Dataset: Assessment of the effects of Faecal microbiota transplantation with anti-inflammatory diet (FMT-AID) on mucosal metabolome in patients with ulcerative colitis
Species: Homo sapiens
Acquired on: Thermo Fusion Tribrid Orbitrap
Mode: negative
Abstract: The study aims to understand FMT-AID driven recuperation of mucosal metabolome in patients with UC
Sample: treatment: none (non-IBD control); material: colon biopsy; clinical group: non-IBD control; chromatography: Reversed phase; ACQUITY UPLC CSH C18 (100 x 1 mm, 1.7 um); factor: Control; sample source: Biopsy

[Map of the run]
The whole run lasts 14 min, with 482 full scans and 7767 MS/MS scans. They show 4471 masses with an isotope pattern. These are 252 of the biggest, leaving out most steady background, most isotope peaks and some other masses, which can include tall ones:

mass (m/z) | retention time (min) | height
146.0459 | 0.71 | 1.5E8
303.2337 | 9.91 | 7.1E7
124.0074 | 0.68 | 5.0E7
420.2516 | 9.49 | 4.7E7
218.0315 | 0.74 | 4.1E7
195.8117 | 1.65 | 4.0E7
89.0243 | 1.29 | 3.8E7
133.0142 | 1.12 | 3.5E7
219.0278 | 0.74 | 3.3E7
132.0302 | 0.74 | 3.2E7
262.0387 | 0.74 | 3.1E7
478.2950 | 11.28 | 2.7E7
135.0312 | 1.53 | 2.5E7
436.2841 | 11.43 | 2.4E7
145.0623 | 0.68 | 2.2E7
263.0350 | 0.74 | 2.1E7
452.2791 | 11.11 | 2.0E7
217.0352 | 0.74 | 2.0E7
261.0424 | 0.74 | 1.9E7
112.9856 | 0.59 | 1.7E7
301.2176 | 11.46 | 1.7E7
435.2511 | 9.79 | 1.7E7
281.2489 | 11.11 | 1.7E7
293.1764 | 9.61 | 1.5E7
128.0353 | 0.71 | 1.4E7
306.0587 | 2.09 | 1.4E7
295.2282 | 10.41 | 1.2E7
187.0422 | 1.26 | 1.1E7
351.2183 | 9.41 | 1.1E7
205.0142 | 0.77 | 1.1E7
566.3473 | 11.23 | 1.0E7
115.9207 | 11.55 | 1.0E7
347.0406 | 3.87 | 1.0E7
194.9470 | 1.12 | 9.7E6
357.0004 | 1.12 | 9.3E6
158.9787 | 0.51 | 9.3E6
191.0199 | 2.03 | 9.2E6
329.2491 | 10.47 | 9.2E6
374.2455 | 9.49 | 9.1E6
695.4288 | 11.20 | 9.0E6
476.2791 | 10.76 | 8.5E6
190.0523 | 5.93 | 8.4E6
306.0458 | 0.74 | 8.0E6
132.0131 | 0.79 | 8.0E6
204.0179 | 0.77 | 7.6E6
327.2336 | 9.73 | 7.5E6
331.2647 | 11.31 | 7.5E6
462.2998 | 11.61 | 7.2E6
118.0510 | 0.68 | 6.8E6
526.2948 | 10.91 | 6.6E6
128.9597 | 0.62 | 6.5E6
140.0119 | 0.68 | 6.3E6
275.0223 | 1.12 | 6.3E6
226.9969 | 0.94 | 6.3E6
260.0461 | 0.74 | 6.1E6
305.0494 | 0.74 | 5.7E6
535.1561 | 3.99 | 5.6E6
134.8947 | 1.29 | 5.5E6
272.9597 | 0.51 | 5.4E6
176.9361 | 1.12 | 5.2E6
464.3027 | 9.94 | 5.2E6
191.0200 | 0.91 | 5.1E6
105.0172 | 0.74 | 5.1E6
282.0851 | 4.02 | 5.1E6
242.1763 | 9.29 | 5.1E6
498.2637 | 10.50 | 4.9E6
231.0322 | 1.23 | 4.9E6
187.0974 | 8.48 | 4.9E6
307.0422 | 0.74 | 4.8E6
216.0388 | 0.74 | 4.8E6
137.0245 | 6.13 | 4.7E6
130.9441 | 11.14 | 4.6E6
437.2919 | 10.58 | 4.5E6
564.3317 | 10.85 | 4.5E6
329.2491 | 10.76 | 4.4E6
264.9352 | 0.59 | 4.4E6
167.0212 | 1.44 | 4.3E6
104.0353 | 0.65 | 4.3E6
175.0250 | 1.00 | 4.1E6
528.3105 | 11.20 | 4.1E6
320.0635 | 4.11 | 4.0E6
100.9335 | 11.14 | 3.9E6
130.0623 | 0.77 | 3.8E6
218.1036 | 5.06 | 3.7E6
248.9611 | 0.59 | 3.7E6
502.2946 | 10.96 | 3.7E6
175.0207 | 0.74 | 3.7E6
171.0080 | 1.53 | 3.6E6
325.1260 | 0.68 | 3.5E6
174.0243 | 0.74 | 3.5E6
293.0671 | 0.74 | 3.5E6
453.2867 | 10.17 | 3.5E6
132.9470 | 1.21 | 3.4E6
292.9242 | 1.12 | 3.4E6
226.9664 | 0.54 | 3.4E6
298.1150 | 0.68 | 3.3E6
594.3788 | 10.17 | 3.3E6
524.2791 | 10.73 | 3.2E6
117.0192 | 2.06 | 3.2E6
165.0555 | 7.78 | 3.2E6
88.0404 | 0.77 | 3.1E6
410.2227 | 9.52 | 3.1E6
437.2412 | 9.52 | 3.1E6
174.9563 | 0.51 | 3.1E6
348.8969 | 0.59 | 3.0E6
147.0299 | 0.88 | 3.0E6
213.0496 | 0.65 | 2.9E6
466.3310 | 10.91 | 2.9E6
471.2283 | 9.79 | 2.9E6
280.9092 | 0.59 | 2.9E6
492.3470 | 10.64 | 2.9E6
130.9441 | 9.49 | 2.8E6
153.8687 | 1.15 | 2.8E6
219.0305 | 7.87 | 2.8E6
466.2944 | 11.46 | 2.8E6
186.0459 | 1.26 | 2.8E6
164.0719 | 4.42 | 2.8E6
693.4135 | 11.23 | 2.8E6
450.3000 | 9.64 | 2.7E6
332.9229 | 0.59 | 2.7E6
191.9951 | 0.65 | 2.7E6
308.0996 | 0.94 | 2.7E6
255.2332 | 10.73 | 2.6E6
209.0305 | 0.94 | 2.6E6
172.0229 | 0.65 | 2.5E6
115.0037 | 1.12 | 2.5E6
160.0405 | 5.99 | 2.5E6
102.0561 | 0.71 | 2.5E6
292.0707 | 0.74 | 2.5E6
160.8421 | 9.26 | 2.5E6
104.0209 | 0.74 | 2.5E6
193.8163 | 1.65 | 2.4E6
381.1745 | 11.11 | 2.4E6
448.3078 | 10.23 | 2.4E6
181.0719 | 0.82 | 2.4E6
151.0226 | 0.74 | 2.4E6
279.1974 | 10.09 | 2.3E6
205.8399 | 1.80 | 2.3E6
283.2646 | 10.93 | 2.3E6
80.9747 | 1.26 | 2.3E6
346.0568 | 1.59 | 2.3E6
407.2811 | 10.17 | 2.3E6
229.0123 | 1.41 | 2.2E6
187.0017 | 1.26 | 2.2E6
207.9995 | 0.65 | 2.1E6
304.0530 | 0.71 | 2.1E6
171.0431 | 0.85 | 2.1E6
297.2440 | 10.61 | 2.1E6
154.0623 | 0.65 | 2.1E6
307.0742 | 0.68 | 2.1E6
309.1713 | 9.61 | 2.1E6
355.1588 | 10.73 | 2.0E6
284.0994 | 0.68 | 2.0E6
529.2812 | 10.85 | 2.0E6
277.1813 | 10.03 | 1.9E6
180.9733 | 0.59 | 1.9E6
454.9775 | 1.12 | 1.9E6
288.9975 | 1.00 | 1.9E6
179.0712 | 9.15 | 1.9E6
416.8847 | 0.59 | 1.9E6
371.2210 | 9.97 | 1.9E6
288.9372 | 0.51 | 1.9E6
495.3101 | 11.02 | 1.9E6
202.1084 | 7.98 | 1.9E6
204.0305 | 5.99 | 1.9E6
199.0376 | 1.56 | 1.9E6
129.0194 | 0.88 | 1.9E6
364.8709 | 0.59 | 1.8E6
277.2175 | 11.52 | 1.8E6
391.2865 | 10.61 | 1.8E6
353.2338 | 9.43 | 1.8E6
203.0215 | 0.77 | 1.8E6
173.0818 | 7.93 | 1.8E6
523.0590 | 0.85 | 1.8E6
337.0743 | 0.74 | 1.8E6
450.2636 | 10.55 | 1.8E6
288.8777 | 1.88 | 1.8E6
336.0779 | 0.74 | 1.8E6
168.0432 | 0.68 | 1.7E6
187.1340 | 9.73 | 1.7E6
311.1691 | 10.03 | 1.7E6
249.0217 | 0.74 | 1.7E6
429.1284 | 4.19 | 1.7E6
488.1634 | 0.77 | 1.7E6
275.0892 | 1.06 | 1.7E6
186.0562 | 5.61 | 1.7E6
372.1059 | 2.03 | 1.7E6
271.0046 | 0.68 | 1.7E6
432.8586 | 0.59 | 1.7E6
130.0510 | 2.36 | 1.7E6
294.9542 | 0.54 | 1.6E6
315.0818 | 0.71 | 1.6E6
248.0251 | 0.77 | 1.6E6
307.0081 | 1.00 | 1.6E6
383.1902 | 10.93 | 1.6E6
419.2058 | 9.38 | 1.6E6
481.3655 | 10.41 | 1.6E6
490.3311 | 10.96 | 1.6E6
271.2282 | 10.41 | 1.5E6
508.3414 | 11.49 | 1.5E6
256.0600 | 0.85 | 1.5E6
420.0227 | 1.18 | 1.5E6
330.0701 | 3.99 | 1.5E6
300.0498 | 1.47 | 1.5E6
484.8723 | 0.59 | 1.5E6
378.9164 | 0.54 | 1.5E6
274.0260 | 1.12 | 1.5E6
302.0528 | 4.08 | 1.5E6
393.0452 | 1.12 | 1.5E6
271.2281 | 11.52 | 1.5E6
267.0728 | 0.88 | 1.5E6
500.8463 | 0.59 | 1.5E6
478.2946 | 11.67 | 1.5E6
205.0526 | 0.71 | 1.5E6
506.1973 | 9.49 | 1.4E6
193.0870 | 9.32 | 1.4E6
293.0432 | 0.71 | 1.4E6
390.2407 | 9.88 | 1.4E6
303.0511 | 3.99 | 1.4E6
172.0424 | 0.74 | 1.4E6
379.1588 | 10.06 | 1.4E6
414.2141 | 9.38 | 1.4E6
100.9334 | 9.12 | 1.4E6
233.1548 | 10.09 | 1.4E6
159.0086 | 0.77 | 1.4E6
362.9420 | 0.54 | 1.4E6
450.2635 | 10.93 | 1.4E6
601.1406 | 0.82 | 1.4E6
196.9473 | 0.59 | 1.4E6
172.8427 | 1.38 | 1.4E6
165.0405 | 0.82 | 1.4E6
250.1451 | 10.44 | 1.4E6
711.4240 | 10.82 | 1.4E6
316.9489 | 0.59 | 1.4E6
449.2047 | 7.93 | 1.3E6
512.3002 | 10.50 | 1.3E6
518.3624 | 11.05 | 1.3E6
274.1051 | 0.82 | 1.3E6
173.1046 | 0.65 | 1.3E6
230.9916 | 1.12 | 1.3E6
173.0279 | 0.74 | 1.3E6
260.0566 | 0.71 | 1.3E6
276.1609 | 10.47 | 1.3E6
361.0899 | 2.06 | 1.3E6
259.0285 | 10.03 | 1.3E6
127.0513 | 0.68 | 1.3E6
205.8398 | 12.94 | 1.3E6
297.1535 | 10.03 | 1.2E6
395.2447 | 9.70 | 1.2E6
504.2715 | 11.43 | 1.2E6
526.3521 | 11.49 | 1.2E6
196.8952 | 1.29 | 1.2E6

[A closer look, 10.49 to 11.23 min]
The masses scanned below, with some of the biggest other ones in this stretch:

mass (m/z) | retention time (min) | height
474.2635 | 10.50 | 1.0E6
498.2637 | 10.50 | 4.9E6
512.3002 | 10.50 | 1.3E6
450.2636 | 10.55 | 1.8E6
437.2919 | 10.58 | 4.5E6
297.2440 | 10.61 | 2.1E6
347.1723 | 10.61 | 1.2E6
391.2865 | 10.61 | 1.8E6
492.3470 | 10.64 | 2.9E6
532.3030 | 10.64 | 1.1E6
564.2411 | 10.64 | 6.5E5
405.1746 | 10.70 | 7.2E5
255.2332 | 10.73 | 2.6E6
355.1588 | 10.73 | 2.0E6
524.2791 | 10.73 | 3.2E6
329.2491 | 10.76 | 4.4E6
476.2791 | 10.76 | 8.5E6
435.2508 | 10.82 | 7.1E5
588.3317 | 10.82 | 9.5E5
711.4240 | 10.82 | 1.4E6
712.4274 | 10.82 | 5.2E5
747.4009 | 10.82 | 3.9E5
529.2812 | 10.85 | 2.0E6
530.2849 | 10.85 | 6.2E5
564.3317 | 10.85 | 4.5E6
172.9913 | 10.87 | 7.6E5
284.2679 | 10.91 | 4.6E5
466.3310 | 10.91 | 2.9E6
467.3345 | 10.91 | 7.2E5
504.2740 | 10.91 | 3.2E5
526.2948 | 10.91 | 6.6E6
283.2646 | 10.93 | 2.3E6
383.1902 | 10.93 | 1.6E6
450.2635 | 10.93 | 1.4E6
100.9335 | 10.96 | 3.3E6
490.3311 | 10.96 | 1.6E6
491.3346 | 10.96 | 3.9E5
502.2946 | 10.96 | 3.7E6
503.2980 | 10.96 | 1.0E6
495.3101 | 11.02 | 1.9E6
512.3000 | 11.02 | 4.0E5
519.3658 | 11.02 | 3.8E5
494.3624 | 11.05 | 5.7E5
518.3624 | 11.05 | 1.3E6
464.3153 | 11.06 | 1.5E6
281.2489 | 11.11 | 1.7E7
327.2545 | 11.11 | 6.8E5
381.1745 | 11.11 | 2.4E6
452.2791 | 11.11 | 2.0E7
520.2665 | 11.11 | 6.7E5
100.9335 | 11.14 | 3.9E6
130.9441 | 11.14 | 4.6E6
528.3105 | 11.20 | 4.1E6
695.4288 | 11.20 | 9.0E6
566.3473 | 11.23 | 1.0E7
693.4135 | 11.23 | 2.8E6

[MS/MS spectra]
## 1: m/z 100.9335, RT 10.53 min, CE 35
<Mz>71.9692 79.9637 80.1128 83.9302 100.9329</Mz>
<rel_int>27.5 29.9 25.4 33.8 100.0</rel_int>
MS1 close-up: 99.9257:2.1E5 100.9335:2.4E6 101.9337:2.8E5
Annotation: Likely inorganic or metal-containing ion. (p = 0.65)

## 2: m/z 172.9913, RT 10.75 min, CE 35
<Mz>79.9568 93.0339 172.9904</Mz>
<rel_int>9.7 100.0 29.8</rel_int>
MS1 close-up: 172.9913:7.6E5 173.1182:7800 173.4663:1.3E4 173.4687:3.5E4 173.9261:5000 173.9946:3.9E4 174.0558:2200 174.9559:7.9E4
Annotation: [M-H]- of C6H6O4S; a weak lead is Phenylsulfate, O=S(=O)(O)Oc1ccccc1 or something close to it. (p = 0.64). Likely class: Organic sulfuric acids and derivatives.
Structure candidates for C6H6O4S [M-H]-, most likely first:
  45% Phenylsulfate, O=S(=O)(O)Oc1ccccc1
  55% not listed
Fragment ions:
  172.9904 = C6H5O4S- (precursor)
  93.0339 = C6H5O- (loss of SO3)

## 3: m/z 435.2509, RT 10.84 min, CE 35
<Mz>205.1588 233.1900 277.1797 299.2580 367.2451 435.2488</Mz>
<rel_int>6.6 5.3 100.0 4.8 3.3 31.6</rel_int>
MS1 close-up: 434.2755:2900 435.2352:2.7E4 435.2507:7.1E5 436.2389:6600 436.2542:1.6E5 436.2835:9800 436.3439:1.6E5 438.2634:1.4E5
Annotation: Likely formula C23H36N2O6 ([M-H]-, ion C23H35N2O6-). (p = 0.97). Likely class: Carboxylic acids and derivatives.
Structure candidates for C23H36N2O6 [M-H]-, most likely first:
  21% CC(C)(C)c1cc(CCC(=O)OCCNC(=O)C(=O)NCCO)cc(C(C)(C)C)c1O (in silico)
  79% not listed
Fragment ions:
  435.2488 = C23H35N2O6- (precursor)
  277.1797 = C17H25O3- (loss of C6H10N2O3)
  233.1900 = C16H25O-
  205.1588 = C14H21O-

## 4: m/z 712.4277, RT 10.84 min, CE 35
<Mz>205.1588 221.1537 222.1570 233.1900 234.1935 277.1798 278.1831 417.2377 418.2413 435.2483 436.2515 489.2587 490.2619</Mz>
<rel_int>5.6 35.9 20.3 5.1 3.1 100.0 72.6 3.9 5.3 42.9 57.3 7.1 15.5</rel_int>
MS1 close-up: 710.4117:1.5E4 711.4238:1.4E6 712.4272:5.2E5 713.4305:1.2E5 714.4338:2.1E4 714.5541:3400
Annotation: Likely formula C40H60N2O9 ([M-H]-, ion C40H59N2O9-). (p = 0.82) Likely class: Carboxylic acids and derivatives. What was isolated is the M+1 isotope of that ion.

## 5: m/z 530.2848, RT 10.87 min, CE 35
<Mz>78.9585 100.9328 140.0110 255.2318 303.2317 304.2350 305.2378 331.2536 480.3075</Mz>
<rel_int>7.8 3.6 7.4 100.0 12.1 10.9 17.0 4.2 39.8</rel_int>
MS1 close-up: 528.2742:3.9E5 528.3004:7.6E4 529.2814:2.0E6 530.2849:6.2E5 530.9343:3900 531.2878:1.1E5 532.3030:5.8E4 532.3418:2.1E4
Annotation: Ion formula probably C30H41O8-. What was isolated is the M+1 isotope of that ion. (p = 0.79)

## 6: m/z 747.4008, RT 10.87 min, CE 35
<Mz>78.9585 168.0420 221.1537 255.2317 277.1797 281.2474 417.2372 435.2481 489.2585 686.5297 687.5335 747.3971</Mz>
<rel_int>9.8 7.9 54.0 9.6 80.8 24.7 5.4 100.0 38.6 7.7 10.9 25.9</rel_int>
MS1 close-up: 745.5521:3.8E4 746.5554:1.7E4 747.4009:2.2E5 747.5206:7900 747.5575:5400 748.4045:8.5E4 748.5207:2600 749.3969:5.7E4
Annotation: Likely formula C40H60N2O9 ([M+Cl]-, ion C40H60ClN2O9-). (p = 0.82). Likely class: Carboxylic acids and derivatives. This ion alone may not settle the call.
Fragment ions:
  747.3971 = C40H60ClN2O9- (precursor)
  417.2372 = C23H33N2O5-
  281.2474 = C18H33O2-
  277.1797 = C17H25O3-
  255.2317 = C16H31O2-
  221.1537 = C14H21O2-
  168.0420 = C5H11ClNO3-
  78.9585 = CClO2-

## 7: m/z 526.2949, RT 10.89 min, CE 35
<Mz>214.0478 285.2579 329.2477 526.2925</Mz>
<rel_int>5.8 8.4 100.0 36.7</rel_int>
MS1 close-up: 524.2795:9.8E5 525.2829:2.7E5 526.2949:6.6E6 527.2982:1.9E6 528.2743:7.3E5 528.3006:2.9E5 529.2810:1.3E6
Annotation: Lipid: LPE 22:5 (C27H46NO7P, [M-H]-).
Fragment ions:
  526.2925 = C27H45NO7P- (precursor)
  329.2477 = C22H33O2- (loss of C5H12NO5P)
  285.2579 = C21H33-
  214.0478 = C5H13NO6P-

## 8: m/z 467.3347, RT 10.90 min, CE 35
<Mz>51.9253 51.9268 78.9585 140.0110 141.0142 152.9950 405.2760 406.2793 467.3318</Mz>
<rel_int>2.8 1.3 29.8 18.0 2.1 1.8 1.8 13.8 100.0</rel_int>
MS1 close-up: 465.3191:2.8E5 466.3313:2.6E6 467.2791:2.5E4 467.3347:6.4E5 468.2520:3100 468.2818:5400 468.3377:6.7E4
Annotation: A weak lead: LPE O-18:0, C23H50NO6P, [M-H]-. What was isolated is the M+1 isotope of that ion. (p = 0.62)

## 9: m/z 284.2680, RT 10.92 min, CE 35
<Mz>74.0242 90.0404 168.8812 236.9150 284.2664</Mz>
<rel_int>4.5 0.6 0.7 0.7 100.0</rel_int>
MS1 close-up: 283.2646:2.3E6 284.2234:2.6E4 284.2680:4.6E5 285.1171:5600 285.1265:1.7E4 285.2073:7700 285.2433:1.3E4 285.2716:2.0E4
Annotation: Ion formula probably C18H35O2-. What was isolated is the M+1 isotope of that ion.

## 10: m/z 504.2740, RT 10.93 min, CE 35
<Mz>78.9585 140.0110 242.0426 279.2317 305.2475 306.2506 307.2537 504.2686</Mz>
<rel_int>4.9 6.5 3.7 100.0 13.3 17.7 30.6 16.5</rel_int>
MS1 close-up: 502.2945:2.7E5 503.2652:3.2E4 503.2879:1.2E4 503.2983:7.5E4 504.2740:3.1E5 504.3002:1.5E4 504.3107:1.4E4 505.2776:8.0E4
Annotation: Ion formula probably C24H43NO8P-. This ion alone may not settle the call. (p = 0.65).
Fragment ions:
  504.2686 = C24H43NO8P- (precursor)
  305.2475 = C20H33O2- (loss of C4H10NO6P)
  279.2317 = C18H31O2-
  140.0110 = C2H7NO4P-
  78.9585 = O3P-

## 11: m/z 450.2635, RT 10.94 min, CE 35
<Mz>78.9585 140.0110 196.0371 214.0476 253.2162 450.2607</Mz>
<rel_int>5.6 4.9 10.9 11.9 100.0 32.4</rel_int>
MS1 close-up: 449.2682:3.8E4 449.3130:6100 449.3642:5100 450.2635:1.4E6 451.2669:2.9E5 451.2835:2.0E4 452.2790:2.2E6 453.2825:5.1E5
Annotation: LPE 16:1, C21H42NO7P, [M-H]-; lysophosphatidylethanolamine by its class-specific fragments.
Fragment ions:
  450.2607 = C21H41NO7P- (precursor)
  253.2162 = C16H29O2- (loss of C5H12NO5P)
  214.0476 = C5H13NO6P-
  196.0371 = C5H11NO5P-
  140.0110 = C2H7NO4P-
  78.9585 = O3P-

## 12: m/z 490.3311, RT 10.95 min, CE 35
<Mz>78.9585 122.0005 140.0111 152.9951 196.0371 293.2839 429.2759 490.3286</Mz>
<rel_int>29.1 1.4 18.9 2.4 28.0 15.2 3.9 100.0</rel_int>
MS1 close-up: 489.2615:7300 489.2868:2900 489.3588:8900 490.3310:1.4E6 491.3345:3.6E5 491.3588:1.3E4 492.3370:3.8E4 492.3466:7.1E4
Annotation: Ion formula C25H49NO6P-; adduct and structure open. (p = 0.99). Likely class: Glycerophospholipids.
Fragment ions:
  490.3286 = C25H49NO6P- (precursor)
  429.2759 = C23H42O5P- (loss of C2H7NO)
  293.2839 = C20H37O- (loss of C5H12NO5P)
  196.0371 = C5H11NO5P-
  152.9951 = C3H6O5P-
  140.0111 = C2H7NO4P-
  122.0005 = C2H5NO3P-
  78.9585 = O3P-

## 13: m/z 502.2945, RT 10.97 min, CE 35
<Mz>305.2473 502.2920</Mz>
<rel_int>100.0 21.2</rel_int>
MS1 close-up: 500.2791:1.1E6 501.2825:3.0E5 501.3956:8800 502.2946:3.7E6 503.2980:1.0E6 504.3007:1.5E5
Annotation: lysophosphatidylethanolamine; LPE 20:3; C25H46NO7P; [M-H]-.
Fragment ions:
  502.2920 = C25H45NO7P- (precursor)
  305.2473 = C20H33O2- (loss of C5H12NO5P)

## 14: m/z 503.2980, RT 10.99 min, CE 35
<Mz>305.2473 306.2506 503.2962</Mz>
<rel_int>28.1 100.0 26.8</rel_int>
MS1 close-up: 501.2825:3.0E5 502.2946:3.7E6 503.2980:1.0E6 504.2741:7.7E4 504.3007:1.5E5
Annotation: Ion formula C25H45NO7P-; adduct and structure open. What was isolated is the M+1 isotope of that ion.

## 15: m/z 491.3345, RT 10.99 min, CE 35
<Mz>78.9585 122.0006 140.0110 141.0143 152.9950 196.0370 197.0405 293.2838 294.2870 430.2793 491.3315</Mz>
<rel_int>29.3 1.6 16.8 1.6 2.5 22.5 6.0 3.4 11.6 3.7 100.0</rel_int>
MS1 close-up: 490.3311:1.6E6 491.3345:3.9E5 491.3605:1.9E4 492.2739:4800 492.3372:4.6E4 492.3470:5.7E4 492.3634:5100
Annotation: Ion formula C25H49NO6P-; adduct and structure open. (p = 0.97) Likely class: Glycerophospholipids. What was isolated is the M+1 isotope of that ion.

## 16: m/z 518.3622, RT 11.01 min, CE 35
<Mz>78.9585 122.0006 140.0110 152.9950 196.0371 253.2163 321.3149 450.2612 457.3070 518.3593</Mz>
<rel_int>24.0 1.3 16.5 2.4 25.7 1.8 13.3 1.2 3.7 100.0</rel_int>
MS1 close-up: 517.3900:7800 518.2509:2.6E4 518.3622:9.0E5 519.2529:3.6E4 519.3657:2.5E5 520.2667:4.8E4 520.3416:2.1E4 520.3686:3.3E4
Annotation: Ion formula C27H53NO6P-; adduct and structure open. (p = 1.00). Likely class: Glycerophospholipids.
Fragment ions:
  518.3593 = C27H53NO6P- (precursor)
  457.3070 = C25H46O5P- (loss of C2H7NO)
  321.3149 = C22H41O- (loss of C5H12NO5P)
  253.2163 = C16H29O2-
  196.0371 = C5H11NO5P-
  152.9950 = C3H6O5P-
  140.0110 = C2H7NO4P-
  122.0006 = C2H5NO3P-
  78.9585 = O3P-

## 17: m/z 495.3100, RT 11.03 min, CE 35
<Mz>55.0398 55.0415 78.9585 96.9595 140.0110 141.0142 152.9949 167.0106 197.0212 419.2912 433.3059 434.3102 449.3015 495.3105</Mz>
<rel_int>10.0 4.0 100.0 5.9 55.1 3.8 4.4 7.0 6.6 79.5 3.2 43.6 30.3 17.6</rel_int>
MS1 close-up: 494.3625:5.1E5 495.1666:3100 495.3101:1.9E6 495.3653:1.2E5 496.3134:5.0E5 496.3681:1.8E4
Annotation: Ion formula probably C24H48O8P-. This scan alone may not settle the call. (p = 0.88).
Fragment ions:
  495.3105 = C24H48O8P- (precursor)
  449.3015 = C23H46O6P- (loss of CH2O2)
  419.2912 = C22H44O5P- (loss of C2H4O3)
  197.0212 = C5H10O6P-
  167.0106 = C4H8O5P-
  152.9949 = C3H6O5P-
  140.0110 = C6H4O4-•
  78.9585 = O3P-

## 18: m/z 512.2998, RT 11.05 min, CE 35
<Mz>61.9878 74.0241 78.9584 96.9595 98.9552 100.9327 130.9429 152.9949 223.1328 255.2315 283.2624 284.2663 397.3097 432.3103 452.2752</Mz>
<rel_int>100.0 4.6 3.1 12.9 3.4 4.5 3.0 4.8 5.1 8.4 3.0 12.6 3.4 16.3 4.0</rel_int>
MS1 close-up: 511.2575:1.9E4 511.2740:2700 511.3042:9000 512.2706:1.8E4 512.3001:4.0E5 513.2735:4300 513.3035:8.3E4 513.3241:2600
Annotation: Ion formula C23H47NO9P-; adduct and structure open. (p = 0.98). Likely class: Glycerophospholipids. This ion alone may not settle the call.
Fragment ions:
  452.2752 = C21H43NO7P- (loss of C2H4O2)
  255.2315 = C16H31O2-
  223.1328 = C13H19O3-
  152.9949 = C3H6O5P-
  74.0241 = C2H4NO2-

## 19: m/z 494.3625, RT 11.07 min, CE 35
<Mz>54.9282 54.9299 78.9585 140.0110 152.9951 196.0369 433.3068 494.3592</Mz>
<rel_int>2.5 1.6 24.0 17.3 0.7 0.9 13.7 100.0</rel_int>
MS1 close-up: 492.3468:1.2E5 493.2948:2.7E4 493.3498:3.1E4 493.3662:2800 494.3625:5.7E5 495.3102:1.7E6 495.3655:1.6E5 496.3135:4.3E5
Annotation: Likely formula C25H54NO6P ([M-H]-, ion C25H53NO6P-). (p = 0.97).
Fragment ions:
  494.3592 = C25H53NO6P- (precursor)
  433.3068 = C23H46O5P- (loss of C2H7NO)
  140.0110 = C2H7NO4P-
  78.9585 = O3P-

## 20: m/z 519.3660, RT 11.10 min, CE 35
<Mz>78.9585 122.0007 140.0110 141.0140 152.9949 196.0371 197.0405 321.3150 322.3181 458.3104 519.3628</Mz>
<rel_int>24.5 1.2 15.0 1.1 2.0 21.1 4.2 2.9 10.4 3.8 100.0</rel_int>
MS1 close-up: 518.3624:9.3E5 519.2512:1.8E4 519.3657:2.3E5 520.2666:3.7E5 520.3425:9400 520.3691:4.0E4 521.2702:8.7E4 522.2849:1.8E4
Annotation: Ion formula C27H53NO6P-; adduct and structure open. What was isolated is the M+1 isotope of that ion. (p = 0.98)

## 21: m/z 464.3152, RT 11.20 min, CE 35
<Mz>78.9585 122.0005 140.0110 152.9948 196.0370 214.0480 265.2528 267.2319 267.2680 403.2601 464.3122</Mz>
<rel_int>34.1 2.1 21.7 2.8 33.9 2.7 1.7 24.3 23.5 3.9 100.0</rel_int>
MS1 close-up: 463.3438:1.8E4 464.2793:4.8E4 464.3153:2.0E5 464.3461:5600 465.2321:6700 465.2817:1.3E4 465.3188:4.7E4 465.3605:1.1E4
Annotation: Ion formula C23H47NO6P-; adduct and structure open. (p = 1.00). Likely class: Glycerophospholipids.
Fragment ions:
  464.3122 = C23H47NO6P- (precursor)
  403.2601 = C21H40O5P- (loss of C2H7NO)
  267.2680 = C18H35O- (loss of C5H12NO5P)
  267.2319 = C17H31O2- (loss of C6H16NO4P)
  265.2528 = C18H33O- (loss of C5H14NO5P)
  214.0480 = C5H13NO6P-
  196.0370 = C5H11NO5P-
  152.9948 = C3H6O5P-
  140.0110 = C2H7NO4P-
  122.0005 = C2H5NO3P-
  78.9585 = O3P-

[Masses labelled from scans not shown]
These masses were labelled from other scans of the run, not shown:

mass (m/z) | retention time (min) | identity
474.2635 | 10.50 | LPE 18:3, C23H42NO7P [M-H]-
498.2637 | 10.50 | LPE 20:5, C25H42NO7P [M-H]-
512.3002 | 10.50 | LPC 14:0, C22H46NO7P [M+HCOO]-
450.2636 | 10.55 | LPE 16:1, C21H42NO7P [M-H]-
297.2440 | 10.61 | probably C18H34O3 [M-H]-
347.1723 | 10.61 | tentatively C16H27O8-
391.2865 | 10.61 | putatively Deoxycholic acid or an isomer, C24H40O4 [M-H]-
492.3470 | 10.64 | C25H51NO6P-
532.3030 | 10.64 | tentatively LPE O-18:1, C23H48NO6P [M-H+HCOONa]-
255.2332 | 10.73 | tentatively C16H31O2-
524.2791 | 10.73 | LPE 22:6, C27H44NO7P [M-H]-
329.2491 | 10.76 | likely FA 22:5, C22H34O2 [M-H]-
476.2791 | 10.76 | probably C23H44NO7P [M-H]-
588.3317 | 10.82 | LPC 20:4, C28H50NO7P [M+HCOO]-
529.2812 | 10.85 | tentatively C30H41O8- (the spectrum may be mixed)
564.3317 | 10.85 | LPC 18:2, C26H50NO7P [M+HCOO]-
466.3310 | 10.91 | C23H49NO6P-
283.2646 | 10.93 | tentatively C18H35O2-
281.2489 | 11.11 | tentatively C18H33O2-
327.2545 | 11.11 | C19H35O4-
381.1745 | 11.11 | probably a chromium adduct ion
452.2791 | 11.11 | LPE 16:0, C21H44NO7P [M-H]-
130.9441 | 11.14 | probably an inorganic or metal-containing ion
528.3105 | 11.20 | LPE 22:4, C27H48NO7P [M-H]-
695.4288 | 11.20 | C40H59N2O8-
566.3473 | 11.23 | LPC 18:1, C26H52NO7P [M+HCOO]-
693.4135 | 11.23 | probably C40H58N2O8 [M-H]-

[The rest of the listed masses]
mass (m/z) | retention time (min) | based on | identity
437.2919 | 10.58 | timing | probably [M+HCOO]- of the molecule that gives 391.2865 (putatively Deoxycholic acid or an isomer)
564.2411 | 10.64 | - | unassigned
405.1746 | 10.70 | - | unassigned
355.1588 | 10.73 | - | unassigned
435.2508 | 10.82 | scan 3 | probably C23H36N2O6 [M-H]-
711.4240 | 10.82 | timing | probably [M-H]- of the molecule that gives 747.4009 (C40H60N2O9)
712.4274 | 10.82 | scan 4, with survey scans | probably an isotope peak of 711.4240
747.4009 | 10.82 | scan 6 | probably C40H60N2O9 [M+Cl]-
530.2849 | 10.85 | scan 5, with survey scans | probably an isotope peak of 529.2812
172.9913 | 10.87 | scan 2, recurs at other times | tentatively Phenylsulfate or an isomer, C6H6O4S [M-H]- (perhaps background, or a peak's tail)
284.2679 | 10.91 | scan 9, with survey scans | probably an isotope peak of 283.2646
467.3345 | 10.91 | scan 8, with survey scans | probably an isotope peak of 466.3310
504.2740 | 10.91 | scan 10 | tentatively C24H43NO8P-
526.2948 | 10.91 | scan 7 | LPE 22:5, C27H46NO7P [M-H]-
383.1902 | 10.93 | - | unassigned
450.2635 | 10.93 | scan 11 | LPE 16:1, C21H42NO7P [M-H]-
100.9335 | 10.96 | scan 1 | probably an inorganic or metal-containing ion
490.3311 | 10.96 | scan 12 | C25H49NO6P-
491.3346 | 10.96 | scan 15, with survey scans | probably an isotope peak of 490.3311
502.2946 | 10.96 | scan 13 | LPE 20:3, C25H46NO7P [M-H]-
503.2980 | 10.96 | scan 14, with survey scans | probably an isotope peak of 502.2946
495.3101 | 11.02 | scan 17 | tentatively C24H48O8P-
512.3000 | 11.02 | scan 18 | probably C23H47NO9P-
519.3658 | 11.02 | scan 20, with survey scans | probably an isotope peak of 518.3624
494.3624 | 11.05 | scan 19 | probably C25H54NO6P [M-H]-
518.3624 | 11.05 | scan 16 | C27H53NO6P-
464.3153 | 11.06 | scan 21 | C23H47NO6P-
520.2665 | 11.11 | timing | probably [M-H+HCOONa]- of the molecule that gives 452.2791 (LPE 16:0)
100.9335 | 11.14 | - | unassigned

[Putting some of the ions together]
- At 10.61 min, 2 masses probably come from one molecule, putatively Deoxycholic acid or an isomer (C24H40O4): 391.2865 [M-H]- and 437.2919 [M+HCOO]-.
- At 10.82 min, 2 masses probably come from one molecule, C40H60N2O9: 747.4009 [M+Cl]- and 711.4240 [M-H]-.
- At 11.11 min, 2 masses probably come from one molecule, LPE 16:0 (C21H44NO7P): 452.2791 [M-H]- and 520.2665 [M-H+HCOONa]-.